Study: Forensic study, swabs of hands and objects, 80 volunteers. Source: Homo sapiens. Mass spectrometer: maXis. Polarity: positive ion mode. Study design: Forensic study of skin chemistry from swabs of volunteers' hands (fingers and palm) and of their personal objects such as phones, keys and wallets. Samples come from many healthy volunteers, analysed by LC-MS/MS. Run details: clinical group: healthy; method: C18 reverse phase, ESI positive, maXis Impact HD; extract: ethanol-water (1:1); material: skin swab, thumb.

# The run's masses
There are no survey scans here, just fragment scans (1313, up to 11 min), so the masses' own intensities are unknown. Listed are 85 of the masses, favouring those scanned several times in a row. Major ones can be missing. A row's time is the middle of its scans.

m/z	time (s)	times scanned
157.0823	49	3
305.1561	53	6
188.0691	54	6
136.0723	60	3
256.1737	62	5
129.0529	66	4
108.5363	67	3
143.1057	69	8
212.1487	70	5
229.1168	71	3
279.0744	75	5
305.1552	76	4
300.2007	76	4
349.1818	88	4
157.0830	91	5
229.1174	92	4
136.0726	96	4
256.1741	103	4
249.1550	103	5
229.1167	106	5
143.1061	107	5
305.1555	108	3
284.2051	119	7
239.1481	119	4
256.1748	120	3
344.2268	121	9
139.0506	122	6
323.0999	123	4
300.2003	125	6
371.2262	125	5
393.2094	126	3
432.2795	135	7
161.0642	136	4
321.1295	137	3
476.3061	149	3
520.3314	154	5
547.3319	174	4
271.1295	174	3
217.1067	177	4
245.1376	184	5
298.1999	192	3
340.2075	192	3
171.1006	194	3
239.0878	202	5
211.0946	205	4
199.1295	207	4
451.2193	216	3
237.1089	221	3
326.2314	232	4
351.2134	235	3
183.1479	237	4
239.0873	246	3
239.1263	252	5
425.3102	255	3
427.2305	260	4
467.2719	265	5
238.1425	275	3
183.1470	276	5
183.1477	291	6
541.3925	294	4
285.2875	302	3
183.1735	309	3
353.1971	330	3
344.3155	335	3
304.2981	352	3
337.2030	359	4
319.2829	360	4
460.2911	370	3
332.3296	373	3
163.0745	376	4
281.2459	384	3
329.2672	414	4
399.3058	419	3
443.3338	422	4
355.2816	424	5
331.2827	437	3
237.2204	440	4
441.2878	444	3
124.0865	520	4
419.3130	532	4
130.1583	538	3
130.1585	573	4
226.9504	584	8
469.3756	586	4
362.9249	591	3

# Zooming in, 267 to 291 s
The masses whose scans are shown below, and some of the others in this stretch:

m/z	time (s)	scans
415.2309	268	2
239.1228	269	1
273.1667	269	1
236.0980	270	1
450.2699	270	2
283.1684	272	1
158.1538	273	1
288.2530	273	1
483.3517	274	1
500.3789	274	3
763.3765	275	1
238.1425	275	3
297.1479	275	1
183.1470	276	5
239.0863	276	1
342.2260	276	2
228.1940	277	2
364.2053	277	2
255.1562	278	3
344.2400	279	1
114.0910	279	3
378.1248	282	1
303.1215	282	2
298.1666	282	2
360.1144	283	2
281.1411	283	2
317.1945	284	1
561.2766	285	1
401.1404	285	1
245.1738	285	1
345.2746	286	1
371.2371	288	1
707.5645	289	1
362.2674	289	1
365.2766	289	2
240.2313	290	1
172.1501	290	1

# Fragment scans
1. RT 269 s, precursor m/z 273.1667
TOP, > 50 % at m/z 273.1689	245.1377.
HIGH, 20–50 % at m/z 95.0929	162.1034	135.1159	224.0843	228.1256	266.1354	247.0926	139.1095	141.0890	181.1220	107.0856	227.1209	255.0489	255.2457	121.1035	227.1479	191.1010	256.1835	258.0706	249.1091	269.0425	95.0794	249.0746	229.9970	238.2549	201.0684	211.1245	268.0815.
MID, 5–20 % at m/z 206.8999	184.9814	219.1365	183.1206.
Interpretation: Precursor loses 3 H2O to 219.1365. Low-mass fragments fit 135.1159 C10H15+, 107.0856 C8H11+. No formula scored well. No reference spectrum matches.

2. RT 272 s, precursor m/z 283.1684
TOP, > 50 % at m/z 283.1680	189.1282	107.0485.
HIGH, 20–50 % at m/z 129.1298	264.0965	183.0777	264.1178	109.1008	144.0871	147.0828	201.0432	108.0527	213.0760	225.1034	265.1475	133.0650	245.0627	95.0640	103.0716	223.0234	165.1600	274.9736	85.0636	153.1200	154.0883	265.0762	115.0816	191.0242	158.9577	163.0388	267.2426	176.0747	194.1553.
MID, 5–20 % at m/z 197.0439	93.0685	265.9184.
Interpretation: Best ion formula, uncertain: C19H23O2+. Much of the strong signal is not assigned to this ion.

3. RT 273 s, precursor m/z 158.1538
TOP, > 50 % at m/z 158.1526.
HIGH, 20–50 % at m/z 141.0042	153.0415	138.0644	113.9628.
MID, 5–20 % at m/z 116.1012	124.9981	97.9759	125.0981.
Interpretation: Best ion formula, uncertain: C9H20NO+. Much of the strong signal is not assigned to this ion.

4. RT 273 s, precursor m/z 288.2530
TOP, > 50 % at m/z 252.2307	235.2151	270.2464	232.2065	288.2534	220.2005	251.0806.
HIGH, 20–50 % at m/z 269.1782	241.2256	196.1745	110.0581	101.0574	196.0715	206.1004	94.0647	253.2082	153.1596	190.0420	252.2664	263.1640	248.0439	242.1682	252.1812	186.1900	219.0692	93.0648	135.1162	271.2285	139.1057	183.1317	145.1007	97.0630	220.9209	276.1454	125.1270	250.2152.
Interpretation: Ion formula C16H34NO3+; adduct and structure open. Much of the strong signal is not assigned to this ion.

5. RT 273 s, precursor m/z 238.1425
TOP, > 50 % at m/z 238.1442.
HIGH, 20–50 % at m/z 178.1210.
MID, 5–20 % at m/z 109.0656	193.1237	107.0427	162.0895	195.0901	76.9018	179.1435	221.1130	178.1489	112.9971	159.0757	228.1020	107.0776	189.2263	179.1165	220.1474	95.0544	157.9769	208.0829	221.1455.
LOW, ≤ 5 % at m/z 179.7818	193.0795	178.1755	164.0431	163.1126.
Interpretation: Likely formula C13H19NO3 ([M+H]+, ion C13H20NO3+).

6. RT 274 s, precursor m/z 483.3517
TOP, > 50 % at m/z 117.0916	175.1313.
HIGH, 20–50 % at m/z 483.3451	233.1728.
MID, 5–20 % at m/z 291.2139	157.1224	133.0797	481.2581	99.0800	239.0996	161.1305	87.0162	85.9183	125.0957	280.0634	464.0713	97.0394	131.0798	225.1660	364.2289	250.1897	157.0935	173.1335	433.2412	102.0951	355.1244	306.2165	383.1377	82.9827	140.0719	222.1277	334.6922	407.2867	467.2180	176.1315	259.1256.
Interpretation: Likely PPG (8), CC(O)COC(C)COC(C)COC(C)COC(C)COC(C)COC(C)COC(C)CO (C24H50O9, [M+H]+). Confidence 0.80.
Peak assignments: m/z 291.2139 C15H31O5+; m/z 233.1728 C12H25O4+; m/z 175.1313 C9H19O3+; m/z 157.1224 C9H17O2+; m/z 125.0957 C8H13O+; m/z 117.0916 C6H13O2+; m/z 99.0800 C6H11O+
Possible structures for C24H50O9 [M+H]+ (probability): PPG (8), CC(O)COC(C)COC(C)COC(C)COC(C)COC(C)COC(C)COC(C)CO (0.80); CC(O)COC(C)COC(C)COC(C)COCC(C)OCC(C)OCC(C)OCC(C)O (0.06); something else (0.14)

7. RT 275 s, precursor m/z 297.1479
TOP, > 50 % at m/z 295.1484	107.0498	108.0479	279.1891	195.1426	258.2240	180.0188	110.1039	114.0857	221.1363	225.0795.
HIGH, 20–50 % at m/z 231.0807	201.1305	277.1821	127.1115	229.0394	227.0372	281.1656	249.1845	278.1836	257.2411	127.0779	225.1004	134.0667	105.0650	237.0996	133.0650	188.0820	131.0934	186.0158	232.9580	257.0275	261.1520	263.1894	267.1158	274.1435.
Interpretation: Best ion formula, uncertain: C19H21O3+. This scan alone may not settle the call. Much of the strong signal is not assigned to this ion.

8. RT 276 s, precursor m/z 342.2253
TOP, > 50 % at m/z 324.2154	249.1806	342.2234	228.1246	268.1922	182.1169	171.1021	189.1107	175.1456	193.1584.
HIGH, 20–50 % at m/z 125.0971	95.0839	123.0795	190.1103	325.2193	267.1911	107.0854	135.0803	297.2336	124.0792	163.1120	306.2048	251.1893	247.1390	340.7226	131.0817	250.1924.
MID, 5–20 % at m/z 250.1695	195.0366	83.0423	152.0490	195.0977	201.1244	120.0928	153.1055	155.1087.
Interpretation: Precursor loses H2O to 324.2154, 2 H2O to 306.2048. Low-mass fragments fit 163.1120 C11H15O+, 107.0854 C8H11+. No formula scored well. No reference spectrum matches.

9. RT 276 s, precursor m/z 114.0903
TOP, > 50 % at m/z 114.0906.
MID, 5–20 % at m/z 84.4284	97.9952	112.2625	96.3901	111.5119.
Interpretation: Best ion formula, uncertain: C6H12NO+. This scan alone may not settle the call.

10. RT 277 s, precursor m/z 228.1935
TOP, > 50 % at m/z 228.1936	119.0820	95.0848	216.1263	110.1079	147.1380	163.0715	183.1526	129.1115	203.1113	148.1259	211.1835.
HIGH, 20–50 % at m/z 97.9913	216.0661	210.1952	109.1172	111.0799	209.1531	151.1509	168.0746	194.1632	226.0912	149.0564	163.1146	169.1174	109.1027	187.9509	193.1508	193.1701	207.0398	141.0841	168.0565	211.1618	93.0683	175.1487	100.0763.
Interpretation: Ion formula C13H26NO2+; adduct and structure open. This scan alone may not settle the call. Much of the strong signal is not assigned to this ion.

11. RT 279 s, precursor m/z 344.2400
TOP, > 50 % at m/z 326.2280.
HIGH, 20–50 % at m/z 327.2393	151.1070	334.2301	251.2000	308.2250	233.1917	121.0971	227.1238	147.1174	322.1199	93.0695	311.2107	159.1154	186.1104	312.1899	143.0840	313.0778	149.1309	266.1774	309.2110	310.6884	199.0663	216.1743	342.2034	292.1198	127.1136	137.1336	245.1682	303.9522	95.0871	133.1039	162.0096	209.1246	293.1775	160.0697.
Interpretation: Best ion formula, uncertain: C18H34NO5+. This scan alone may not settle the call.

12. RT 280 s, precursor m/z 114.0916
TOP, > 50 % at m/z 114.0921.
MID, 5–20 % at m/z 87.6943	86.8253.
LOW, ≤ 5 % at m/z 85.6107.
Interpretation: Ion formula C6H12NO+; adduct and structure open. This scan alone may not settle the call.

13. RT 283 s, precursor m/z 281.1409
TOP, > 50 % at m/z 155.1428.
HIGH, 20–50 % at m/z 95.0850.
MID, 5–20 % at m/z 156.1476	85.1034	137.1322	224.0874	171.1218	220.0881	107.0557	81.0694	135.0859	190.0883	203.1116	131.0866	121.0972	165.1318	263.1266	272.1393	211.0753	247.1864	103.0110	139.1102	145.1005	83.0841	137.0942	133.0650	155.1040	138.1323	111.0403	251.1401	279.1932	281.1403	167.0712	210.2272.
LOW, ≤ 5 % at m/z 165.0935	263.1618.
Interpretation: Best ion formula, uncertain: C12H25O5S+. Confidence 0.57.
Peak assignments: m/z 281.1403 C12H25O5S+ (precursor); m/z 165.0935 C7H17O2S+; m/z 155.1428 C10H19O+; m/z 145.1005 C11H13+; m/z 139.1102 C9H15O+; m/z 137.1322 C10H17+; m/z 133.0650 C9H9O+; m/z 95.0850 C7H11+; m/z 83.0841 C6H11+; m/z 81.0694 C6H9+
Possible structures for C12H24O5S [M+H]+ (probability): 2-decanoyloxyethanesulfonic acid, CCCCCCCCCC(=O)OCCS(=O)(=O)O (0.09); 2-(5-ethyl-6-methylheptanoyl)oxyethanesulfonic acid, CCC(CCCC(=O)OCCS(=O)(=O)O)C(C)C (0.05); 2-hydroxyethylsulfonyl decanoate, CCCCCCCCCC(=O)OS(=O)(=O)CCO (0.03); something else (0.83)

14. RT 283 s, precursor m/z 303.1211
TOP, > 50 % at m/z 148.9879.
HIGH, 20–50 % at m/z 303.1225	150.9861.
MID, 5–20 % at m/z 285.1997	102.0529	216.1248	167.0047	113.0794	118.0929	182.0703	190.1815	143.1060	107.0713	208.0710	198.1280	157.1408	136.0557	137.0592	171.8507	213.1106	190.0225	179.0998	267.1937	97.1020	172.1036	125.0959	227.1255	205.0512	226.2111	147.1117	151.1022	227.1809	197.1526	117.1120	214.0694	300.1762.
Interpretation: Low-mass fragments fit 147.1117 C6H15N2O2+, 117.1120 C4H13N4+, 97.1020 C7H13+. No formula scored well. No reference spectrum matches.

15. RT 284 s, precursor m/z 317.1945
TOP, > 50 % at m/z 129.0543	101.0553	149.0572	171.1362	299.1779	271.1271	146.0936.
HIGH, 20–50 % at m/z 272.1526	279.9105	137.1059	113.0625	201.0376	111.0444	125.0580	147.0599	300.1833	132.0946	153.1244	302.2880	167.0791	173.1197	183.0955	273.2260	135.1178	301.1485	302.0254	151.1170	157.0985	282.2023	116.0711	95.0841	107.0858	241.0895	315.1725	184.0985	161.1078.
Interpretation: Best ion formula, uncertain: C16H29O6+. Much of the strong signal is not assigned to this ion.

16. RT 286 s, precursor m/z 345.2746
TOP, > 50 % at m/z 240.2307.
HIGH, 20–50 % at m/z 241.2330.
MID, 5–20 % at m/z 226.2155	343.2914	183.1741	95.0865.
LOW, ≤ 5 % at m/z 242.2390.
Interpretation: Best ion formula, uncertain: C18H37N2O4+. This scan alone may not settle the call. Confidence 0.90.
Peak assignments: m/z 240.2307 C15H30NO+; m/z 226.2155 C14H28NO+; m/z 183.1741 C12H23O+
Possible structures for C18H36N2O4 [M+H]+ (probability): CCCCCCCCCCCC(=O)NCCN(CCO)CC(=O)O (0.12); something else (0.88)

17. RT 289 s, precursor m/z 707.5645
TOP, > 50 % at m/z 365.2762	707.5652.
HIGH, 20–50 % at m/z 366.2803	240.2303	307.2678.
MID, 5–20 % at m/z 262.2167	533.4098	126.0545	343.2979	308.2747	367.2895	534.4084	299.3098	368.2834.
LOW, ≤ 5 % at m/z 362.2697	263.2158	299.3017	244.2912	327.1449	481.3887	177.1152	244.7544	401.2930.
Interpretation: Ion formula C38H76N4NaO6+; adduct and structure open. Confidence 0.98.
Peak assignments: m/z 707.5652 C38H76N4NaO6+ (precursor); m/z 534.4084 C30H57NNaO5+; m/z 481.3887 C29H53O5+; m/z 362.2697 C22H36NO3+; m/z 307.2678 C14H35N4O3+; m/z 262.2167 C17H28NO+; m/z 126.0545 C6H8NO2+

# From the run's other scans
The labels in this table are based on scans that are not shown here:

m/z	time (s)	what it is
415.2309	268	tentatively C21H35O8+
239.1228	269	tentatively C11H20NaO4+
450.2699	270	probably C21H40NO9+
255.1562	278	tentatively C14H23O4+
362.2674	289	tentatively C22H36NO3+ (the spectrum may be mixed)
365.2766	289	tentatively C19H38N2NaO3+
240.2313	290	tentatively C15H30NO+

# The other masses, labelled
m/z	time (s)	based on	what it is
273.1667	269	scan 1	unknown
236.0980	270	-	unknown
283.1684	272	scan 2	tentatively C19H23O2+ (the spectrum may be mixed)
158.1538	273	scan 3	tentatively C9H20NO+ (the spectrum may be mixed)
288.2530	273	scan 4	probably C16H34NO3+ (the spectrum may be mixed)
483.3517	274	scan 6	likely PPG (8), C24H50O9 [M+H]+, usually a lab contaminant
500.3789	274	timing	probably [M+NH4]+ of the molecule that gives 483.3517 (likely PPG (8)), usually a lab contaminant
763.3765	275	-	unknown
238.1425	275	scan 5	probably C13H19NO3 [M+H]+
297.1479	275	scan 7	tentatively C19H21O3+ (the spectrum may be mixed)
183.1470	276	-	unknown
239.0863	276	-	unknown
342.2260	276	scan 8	unknown
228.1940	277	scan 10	probably C13H26NO2+ (the spectrum may be mixed)
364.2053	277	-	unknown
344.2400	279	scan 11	tentatively C18H34NO5+
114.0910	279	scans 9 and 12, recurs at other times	tentatively C6H12NO+ (perhaps background, or a peak's tail)
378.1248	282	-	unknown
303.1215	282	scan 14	unknown
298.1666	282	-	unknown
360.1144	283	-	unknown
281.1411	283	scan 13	tentatively C12H25O5S+
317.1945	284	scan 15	tentatively C16H29O6+ (the spectrum may be mixed)
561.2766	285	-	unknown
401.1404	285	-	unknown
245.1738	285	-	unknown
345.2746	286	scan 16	tentatively C18H37N2O4+
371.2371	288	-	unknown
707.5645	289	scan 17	C38H76N4NaO6+
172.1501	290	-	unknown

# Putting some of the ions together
- At 274 s, 2 masses probably come from one molecule, likely PPG (8) (C24H50O9), usually a lab contaminant: 483.3517 [M+H]+ and 500.3789 [M+NH4]+.